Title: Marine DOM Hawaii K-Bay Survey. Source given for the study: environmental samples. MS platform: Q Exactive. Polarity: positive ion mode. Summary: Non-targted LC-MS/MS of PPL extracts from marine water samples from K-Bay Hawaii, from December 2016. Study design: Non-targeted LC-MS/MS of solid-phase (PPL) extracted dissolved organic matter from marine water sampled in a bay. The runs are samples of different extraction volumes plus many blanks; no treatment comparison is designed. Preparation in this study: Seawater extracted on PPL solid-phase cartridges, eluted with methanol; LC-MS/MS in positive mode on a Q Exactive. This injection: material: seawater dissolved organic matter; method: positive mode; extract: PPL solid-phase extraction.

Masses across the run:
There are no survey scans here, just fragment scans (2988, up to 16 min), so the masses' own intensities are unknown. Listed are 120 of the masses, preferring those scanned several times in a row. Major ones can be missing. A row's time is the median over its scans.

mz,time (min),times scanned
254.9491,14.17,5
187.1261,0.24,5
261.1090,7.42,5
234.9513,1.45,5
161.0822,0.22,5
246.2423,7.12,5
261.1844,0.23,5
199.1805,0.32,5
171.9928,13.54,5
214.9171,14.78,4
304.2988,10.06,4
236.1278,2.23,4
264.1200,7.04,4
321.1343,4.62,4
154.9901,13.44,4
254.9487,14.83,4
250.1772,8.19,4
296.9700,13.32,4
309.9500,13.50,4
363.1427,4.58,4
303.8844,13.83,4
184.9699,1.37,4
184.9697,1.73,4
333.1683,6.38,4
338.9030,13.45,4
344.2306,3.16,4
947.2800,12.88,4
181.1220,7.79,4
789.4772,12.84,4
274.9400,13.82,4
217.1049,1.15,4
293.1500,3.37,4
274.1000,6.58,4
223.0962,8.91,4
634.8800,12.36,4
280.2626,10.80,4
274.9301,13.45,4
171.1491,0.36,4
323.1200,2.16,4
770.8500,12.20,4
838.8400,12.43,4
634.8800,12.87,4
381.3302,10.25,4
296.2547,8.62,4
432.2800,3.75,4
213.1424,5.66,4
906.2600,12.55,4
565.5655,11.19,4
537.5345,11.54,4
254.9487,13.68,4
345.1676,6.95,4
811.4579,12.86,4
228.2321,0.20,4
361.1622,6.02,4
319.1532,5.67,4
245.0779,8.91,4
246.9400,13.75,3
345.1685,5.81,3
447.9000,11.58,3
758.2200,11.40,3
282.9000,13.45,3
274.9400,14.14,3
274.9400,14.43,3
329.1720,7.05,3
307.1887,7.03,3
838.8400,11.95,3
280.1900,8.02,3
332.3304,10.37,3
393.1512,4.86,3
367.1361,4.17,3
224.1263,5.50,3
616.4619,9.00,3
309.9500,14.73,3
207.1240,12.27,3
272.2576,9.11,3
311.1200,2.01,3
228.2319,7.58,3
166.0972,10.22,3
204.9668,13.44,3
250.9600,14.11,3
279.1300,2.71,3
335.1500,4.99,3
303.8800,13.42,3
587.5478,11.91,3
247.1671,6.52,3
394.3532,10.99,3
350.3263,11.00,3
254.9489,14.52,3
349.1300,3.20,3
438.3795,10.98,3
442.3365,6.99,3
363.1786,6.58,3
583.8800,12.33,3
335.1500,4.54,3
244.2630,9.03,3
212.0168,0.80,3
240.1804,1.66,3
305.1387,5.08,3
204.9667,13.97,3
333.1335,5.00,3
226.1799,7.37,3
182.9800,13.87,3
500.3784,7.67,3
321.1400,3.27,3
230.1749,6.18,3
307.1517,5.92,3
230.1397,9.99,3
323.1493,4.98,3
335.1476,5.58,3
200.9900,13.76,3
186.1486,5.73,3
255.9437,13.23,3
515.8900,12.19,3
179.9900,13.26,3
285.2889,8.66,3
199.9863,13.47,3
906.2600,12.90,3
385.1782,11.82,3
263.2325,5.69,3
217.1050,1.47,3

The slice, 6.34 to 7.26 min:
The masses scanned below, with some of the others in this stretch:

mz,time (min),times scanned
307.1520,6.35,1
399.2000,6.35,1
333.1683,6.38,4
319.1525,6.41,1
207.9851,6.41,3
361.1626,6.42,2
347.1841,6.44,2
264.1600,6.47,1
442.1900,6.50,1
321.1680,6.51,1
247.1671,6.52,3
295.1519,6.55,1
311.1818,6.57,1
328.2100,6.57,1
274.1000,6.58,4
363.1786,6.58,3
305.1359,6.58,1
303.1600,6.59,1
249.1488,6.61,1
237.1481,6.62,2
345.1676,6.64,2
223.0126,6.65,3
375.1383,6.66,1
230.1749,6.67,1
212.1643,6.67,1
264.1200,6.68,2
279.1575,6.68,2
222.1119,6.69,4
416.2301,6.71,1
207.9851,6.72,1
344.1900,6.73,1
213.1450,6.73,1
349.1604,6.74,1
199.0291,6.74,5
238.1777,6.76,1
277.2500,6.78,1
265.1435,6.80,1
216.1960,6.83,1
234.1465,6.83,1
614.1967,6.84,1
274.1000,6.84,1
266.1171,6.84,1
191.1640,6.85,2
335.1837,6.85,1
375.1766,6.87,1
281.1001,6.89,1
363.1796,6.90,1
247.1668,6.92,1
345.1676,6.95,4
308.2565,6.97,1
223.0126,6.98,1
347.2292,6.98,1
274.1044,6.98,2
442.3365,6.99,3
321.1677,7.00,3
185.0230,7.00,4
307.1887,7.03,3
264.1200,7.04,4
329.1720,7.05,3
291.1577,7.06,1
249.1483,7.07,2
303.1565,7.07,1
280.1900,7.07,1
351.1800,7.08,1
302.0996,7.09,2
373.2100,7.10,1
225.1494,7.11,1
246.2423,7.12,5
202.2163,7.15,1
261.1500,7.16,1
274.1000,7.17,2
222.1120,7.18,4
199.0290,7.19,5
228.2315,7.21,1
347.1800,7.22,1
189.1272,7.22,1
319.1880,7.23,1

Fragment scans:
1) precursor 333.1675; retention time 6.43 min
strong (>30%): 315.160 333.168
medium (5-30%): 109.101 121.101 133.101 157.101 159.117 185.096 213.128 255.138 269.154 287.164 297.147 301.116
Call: Mass differences fit 2 H2O to 297.147. Fragments with one fitting formula: 159.117 C12H15+, 157.101 C12H13+, 133.101 C10H13+, 121.101 C9H13+, 109.101 C8H13+.

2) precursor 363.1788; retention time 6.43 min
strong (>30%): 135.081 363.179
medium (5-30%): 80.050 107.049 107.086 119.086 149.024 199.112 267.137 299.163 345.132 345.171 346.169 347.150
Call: [M+H]+ of C20H26O6; best candidate, uncertain: Enmein, C=C1C(=O)C23CC1CCC2C12COC(O)C1C(C)(C)C(O)CC2OC3=O. Estimated probability 0.53.
Assigned peaks: 363.179 = precursor | 347.150 = C19H23O6+ (CH4 lost) | 345.171 = C20H25O5+ (H2O lost) | 299.163 = C19H23O3+ (CH2O2 + H2O lost) | 267.137 = C18H19O2+ | 199.112 = C14H15O+ | 149.024 = C8H5O3+ | 135.081 = C9H11O+ | 119.086 = C9H11+ | 107.086 = C8H11+ | 107.049 = C7H7O+
Chance of each structure for C20H26O6 [M+H]+: Enmein, C=C1C(=O)C23CC1CCC2C12COC(O)C1C(C)(C)C(O)CC2OC3=O: 53% | C=C1C2CCC3C(C2)(C(=O)OC2CCC4(C)COC5OC(O)C23C54)C1O: 4% | Ailantinol F, CC1=C(O)C(=O)C2C3(C)C(=O)C(O)CC(C)C3CC3OC(=O)CC1C32C: 3% | CC1C(=O)C23CC1CCC2C12C(CC4OC1OC(O)C2C4(C)C)OC3=O (in silico): 3% | something else: 37%

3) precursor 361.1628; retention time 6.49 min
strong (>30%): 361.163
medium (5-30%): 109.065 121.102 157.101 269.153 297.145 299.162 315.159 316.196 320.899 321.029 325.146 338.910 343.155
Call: Ion formula probably C20H25O6+.

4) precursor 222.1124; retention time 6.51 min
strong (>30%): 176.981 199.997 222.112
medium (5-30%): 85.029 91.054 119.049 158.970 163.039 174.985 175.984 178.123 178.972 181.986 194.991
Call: Ion formula probably C12H16NO3+. This scan alone may not settle the call. Some main peaks are unassigned, so the spectrum may be mixed.

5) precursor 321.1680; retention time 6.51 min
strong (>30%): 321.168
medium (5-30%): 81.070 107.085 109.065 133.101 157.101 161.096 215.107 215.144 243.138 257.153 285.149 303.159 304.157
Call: Ion formula probably C18H25O5+. Estimated probability 0.83.
Assigned peaks: 321.168 = precursor | 303.159 = C18H23O4+ (H2O lost) | 285.149 = C18H21O3+ (2 H2O lost) | 257.153 = C17H21O2+ (CH2O2 + H2O lost) | 243.138 = C16H19O2+ (C2H6O3 lost) | 215.107 = C14H15O2+ | 161.096 = C11H13O+ | 157.101 = C12H13+ | 133.101 = C10H13+ | 109.065 = C7H9O+ | 107.085 = C8H11+ | 81.070 = C6H9+

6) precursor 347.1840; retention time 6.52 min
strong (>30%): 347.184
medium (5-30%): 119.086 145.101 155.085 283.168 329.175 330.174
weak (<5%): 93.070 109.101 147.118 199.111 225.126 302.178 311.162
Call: Ion formula C20H27O5+; adduct and structure open.

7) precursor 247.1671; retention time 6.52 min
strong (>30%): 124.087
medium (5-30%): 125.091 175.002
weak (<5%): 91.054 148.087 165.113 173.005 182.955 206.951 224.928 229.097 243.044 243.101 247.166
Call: Ion formula probably C12H19N6+. This scan alone may not settle the call. Estimated probability 0.72.
Assigned peaks: 247.166 = precursor | 124.087 = C6H10N3+

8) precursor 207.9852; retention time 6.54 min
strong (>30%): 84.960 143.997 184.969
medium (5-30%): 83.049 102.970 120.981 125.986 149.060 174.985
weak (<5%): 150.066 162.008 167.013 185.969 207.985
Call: Likely inorganic or metal-containing ion. Estimated probability 0.80.

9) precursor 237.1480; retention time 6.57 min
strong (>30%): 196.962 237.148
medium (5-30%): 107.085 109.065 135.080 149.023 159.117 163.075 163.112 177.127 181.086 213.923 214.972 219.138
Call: Likely formula C14H20O3 ([M+H]+, ion C14H21O3+). Estimated probability 0.81.
Assigned peaks: 237.148 = precursor | 219.138 = C14H19O2+ (H2O lost) | 181.086 = C10H13O3+ (C4H8 lost) | 177.127 = C12H17O+ (C2H4O2 lost) | 163.112 = C11H15O+ (C3H6O2 lost) | 163.075 = C10H11O2+ (C4H10O lost) | 159.117 = C12H15+ (C2H6O3 lost) | 135.080 = C9H11O+ | 109.065 = C7H9O+ | 107.085 = C8H11+

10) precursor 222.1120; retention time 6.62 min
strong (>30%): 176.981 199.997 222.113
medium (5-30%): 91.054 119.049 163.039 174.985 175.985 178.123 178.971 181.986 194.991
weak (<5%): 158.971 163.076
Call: Ion formula probably C12H16NO3+. This scan alone may not settle the call. Some main peaks are unassigned, so the spectrum may be mixed.

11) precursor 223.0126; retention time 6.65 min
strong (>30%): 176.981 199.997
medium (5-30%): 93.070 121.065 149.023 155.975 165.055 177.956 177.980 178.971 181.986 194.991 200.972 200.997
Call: Likely metal adduct ion. Estimated probability 0.56.

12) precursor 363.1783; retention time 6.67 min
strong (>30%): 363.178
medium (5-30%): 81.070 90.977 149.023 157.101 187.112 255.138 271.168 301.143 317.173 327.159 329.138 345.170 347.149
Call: Tentative formulas, best first: C20H27O6+, score 0.79. The first would be C20H26O6 as [M+H]+. Under C20H27O6+: fragment formulas: 347.149 C19H23O6+, 345.170 C20H25O5+, 329.138 C19H21O5+, 327.159 C20H23O4+, 301.143 C18H21O4+, 271.168 C18H23O2+, 255.138 C17H19O2+, 187.112 C13H15O+, 157.101 C12H13+, 149.023 C8H5O3+, 81.070 C6H9+. Mass differences fit 2 H2O to 327.159, CH2O2 to 317.173.

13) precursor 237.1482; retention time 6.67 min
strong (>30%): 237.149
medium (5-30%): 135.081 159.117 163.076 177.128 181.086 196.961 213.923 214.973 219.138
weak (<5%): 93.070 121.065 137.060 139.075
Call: Ion formula C14H21O3+; adduct and structure open. Estimated probability 0.99.
Assigned peaks: 237.149 = precursor | 219.138 = C14H19O2+ (H2O lost) | 181.086 = C10H13O3+ (C4H8 lost) | 177.128 = C12H17O+ (C2H4O2 lost) | 163.076 = C10H11O2+ (C4H10O lost) | 159.117 = C12H15+ (C2H6O3 lost) | 139.075 = C8H11O2+ (C6H10O lost) | 137.060 = C8H9O2+ | 135.081 = C9H11O+ | 121.065 = C8H9O+ | 93.070 = C7H9+

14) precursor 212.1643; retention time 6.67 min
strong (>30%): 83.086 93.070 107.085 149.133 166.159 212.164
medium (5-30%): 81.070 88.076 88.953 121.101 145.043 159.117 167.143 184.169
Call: Ion formula C12H22NO2+; adduct and structure open. Estimated probability 1.00.
Assigned peaks: 212.164 = precursor | 184.169 = C11H22NO+ (CO lost) | 167.143 = C11H19O+ (CH3NO lost) | 166.159 = C11H20N+ (CH2O2 lost) | 159.117 = C12H15+ (2 H2O + NH3 lost) | 149.133 = C11H17+ (CH5NO2 lost) | 121.101 = C9H13+ (C3H9NO2 lost) | 107.085 = C8H11+ | 93.070 = C7H9+ | 88.076 = C4H10NO+ | 83.086 = C6H11+ | 81.070 = C6H9+

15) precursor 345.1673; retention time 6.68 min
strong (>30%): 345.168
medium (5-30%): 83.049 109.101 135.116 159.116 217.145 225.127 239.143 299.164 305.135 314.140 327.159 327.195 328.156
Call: This mass peaks at the same time as that of scan 2, and the two masses fit one molecule, C20H26O6, as [M+H]+ there and [M+H-H2O]+ here. So this ion is probably C20H25O5+.

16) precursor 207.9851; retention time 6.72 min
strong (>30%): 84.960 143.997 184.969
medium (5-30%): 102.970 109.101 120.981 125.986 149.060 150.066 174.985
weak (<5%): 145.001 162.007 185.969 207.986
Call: Likely inorganic or metal-containing ion. Estimated probability 0.80.

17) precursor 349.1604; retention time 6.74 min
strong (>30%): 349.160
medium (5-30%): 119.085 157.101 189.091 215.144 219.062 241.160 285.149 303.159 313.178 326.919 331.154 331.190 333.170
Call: Fragments with one fitting formula: 157.101 C12H13+, 119.085 C9H11+.

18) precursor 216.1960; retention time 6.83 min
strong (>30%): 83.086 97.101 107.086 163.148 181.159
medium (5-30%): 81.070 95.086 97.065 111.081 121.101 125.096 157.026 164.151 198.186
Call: Ion formula C12H26NO2+; adduct and structure open. Estimated probability 1.00.
Assigned peaks: 198.186 = C12H24NO+ (H2O lost) | 181.159 = C12H21O+ (H2O + NH3 lost) | 163.148 = C12H19+ (2 H2O + NH3 lost) | 121.101 = C9H13+ | 111.081 = C7H11O+ | 107.086 = C8H11+ | 97.101 = C7H13+ | 97.065 = C6H9O+ | 95.086 = C7H11+ | 83.086 = C6H11+ | 81.070 = C6H9+

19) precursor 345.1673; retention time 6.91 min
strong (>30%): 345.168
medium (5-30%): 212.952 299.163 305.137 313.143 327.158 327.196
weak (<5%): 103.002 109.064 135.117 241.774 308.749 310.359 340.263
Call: Ion formula probably C18H26NaO5+.

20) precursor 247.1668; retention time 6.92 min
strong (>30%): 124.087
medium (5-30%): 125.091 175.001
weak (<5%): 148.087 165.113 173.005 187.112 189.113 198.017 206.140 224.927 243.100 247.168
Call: Ion formula probably C12H19N6+. This scan alone may not settle the call. Estimated probability 0.71.
Assigned peaks: 247.168 = precursor | 124.087 = C6H10N3+

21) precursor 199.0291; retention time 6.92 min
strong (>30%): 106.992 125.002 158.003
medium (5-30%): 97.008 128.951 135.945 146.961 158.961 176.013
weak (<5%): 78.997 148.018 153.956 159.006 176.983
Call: Likely inorganic or metal-containing ion. This scan alone may not settle the call. Estimated probability 0.78.

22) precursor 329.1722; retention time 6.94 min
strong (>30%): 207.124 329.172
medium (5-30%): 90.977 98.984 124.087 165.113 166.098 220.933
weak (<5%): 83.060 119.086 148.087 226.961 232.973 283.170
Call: Ion formula probably C18H26NaO4+. This scan alone may not settle the call.

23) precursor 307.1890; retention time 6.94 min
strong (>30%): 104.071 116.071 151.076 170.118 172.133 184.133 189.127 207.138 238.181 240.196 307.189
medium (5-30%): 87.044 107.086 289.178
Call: Ion formula C18H27O4+; adduct and structure open. This scan alone may not settle the call.

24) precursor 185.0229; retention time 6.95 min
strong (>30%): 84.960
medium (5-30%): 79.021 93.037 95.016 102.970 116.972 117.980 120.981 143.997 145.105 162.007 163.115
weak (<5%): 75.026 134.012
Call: Probably not a sample metabolite as such: calcium adduct ion, CaC5H9N2O3+. This scan alone may not settle the call. Estimated probability 0.91.

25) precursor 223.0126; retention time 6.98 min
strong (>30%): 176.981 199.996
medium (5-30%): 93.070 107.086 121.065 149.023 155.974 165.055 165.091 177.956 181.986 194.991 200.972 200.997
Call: Likely metal adduct ion. Estimated probability 0.56.

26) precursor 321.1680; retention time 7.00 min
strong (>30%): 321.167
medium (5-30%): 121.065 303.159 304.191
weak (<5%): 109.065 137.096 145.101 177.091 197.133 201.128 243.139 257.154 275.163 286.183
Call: Mass differences fit CH2O2 to 275.163. Fragments with one fitting formula: 145.101 C11H13+, 109.065 C7H9O+.

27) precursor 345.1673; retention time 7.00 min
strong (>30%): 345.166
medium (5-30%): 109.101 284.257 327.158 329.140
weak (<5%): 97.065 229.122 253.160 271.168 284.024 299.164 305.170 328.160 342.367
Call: Ion formula probably C18H26NaO5+.

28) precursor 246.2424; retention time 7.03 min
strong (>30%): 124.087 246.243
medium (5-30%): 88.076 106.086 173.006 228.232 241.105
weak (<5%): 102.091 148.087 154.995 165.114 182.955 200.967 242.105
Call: Ion formula C14H32NO2+; adduct and structure open.

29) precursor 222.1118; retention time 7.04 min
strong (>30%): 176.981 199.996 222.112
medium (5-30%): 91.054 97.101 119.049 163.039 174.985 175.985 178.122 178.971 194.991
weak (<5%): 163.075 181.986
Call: Ion formula probably C12H16NO3+. This scan alone may not settle the call. Some main peaks are unassigned, so the spectrum may be mixed.

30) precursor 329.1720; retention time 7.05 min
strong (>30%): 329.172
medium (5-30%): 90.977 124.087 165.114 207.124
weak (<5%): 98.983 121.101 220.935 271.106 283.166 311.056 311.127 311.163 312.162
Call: Ion formula probably C18H26NaO4+. This scan alone may not settle the call.

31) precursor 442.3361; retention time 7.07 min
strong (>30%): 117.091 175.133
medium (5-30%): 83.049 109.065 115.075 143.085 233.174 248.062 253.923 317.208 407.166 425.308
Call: Likely PPG (7), CC(O)COC(C)COC(C)COC(C)COC(C)COC(C)COC(C)CO (C21H44O8, [M+NH4]+). Estimated probability 0.74. Likely class: Organooxygen compounds.
Assigned peaks: 233.174 = C12H25O4+ | 175.133 = C9H19O3+ | 143.085 = C11H11+ | 117.091 = C6H13O2+ | 115.075 = C6H11O2+ | 109.065 = C7H9O+ | 83.049 = C5H7O+
Chance of each structure for C21H44O8 [M+NH4]+: PPG (7), CC(O)COC(C)COC(C)COC(C)COC(C)COC(C)COC(C)CO: 74% | CC(O)COCC(C)OCC(C)OCC(C)OCC(C)OCC(C)OCC(C)O: 4% | something else: 22%

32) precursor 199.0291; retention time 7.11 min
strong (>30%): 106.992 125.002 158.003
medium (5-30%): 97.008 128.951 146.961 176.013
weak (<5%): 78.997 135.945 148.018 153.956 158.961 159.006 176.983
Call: Likely inorganic or metal-containing ion. This scan alone may not settle the call. Estimated probability 0.78.

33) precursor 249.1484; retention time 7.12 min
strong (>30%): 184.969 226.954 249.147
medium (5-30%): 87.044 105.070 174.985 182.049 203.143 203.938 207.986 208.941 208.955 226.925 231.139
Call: Likely formula C15H20O3 ([M+H]+, ion C15H21O3+). Some main peaks are unassigned, so the spectrum may be mixed.

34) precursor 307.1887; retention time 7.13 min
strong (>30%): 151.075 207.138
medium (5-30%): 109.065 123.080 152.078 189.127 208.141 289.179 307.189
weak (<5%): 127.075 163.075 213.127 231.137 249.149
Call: Ion formula C18H27O4+; adduct and structure open. Estimated probability 0.97.
Assigned peaks: 307.189 = precursor | 289.179 = C18H25O3+ (H2O lost) | 249.149 = C15H21O3+ (C3H6O lost) | 213.127 = C15H17O+ | 207.138 = C13H19O2+ | 189.127 = C13H17O+ | 151.075 = C9H11O2+ | 127.075 = C7H11O2+ | 123.080 = C8H11O+ | 109.065 = C7H9O+

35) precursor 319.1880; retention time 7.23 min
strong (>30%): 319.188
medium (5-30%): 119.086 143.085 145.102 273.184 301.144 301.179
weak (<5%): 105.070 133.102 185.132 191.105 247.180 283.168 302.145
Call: Ion formula probably C17H28NaO4+. Estimated probability 0.81.
Assigned peaks: 319.188 = precursor | 301.179 = C17H26NaO3+ (H2O lost) | 273.184 = C16H26NaO2+ (CH2O2 lost) | 185.132 = C14H17+ | 145.102 = C11H13+ | 143.085 = C11H11+ | 133.102 = C10H13+ | 119.086 = C9H11+ | 105.070 = C8H9+

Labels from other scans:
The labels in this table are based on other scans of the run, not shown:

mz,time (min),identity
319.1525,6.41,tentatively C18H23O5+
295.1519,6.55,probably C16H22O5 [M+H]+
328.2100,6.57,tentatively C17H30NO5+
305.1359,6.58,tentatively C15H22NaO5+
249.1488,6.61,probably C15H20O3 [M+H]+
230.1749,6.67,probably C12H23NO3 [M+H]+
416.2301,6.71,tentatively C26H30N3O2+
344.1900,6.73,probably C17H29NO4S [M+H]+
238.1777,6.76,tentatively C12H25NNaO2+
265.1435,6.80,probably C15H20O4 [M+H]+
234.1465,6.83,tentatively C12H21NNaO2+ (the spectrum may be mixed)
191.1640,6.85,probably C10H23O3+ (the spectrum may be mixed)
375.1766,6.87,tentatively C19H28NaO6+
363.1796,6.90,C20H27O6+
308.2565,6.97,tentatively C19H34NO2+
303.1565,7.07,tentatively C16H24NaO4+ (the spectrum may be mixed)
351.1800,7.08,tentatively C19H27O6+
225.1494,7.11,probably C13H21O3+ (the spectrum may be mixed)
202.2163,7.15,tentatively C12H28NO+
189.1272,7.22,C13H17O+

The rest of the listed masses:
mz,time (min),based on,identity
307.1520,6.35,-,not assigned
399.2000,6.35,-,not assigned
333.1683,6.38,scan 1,not assigned
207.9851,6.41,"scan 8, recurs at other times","probably an inorganic or metal-containing ion (perhaps background, or a peak's tail)"
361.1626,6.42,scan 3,tentatively C20H25O6+
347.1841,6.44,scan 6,probably C20H27O5+
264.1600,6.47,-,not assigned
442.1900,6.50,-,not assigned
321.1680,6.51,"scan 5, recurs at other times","tentatively C18H25O5+ (perhaps background, or a peak's tail)"
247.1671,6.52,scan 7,tentatively C12H19N6+
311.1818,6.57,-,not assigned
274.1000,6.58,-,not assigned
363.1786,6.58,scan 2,"tentatively Enmein, C20H26O6 [M+H]+"
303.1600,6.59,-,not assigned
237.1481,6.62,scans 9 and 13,probably C14H20O3 [M+H]+
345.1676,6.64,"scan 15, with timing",probably [M+H-H2O]+ of the molecule that gives 363.1786 (tentatively Enmein)
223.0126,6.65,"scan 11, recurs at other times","probably a metal adduct ion (perhaps background, or a peak's tail)"
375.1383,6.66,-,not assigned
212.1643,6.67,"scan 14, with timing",probably [M+H-H2O]+ of the molecule that gives 230.1749 (C12H23NO3)
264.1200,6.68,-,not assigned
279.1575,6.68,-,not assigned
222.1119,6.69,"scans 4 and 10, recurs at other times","tentatively C12H16NO3+ (the spectrum may be mixed) (perhaps background, or a peak's tail)"
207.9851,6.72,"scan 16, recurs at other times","probably an inorganic or metal-containing ion (perhaps background, or a peak's tail)"
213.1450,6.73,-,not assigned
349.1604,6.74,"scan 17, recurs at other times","not assigned (perhaps background, or a peak's tail)"
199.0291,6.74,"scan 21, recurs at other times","probably an inorganic or metal-containing ion (perhaps background, or a peak's tail)"
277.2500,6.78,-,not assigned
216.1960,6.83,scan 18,C12H26NO2+
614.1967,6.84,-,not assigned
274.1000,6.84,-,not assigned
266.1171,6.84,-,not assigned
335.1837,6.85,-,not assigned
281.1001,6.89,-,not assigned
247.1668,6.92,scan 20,tentatively C12H19N6+
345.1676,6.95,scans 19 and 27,tentatively C18H26NaO5+
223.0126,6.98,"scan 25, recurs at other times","probably a metal adduct ion (perhaps background, or a peak's tail)"
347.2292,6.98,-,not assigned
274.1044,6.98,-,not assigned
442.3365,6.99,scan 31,"likely PPG (7), C21H44O8 [M+NH4]+, usually a lab contaminant"
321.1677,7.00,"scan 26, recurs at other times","not assigned (perhaps background, or a peak's tail)"
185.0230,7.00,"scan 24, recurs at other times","probably a calcium adduct ion (perhaps background, or a peak's tail)"
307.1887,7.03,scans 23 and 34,probably C18H27O4+
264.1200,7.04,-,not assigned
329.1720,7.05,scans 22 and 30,tentatively C18H26NaO4+
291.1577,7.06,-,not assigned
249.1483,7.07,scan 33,probably C15H20O3 [M+H]+ (the spectrum may be mixed)
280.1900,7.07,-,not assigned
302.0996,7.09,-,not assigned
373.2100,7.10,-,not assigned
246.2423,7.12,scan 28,probably C14H32NO2+
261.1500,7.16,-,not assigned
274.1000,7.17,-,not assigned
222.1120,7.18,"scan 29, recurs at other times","tentatively C12H16NO3+ (the spectrum may be mixed) (perhaps background, or a peak's tail)"
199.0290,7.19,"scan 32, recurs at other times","probably an inorganic or metal-containing ion (perhaps background, or a peak's tail)"
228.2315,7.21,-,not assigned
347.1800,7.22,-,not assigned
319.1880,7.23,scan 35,tentatively C17H28NaO4+

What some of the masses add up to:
- At 6.58 min, 2 masses probably come from one molecule, tentatively Enmein (C20H26O6): 363.1786 [M+H]+ and 345.1676 [M+H-H2O]+.
- At 6.67 min, 2 masses probably come from one molecule, C12H23NO3: 230.1749 [M+H]+ and 212.1643 [M+H-H2O]+.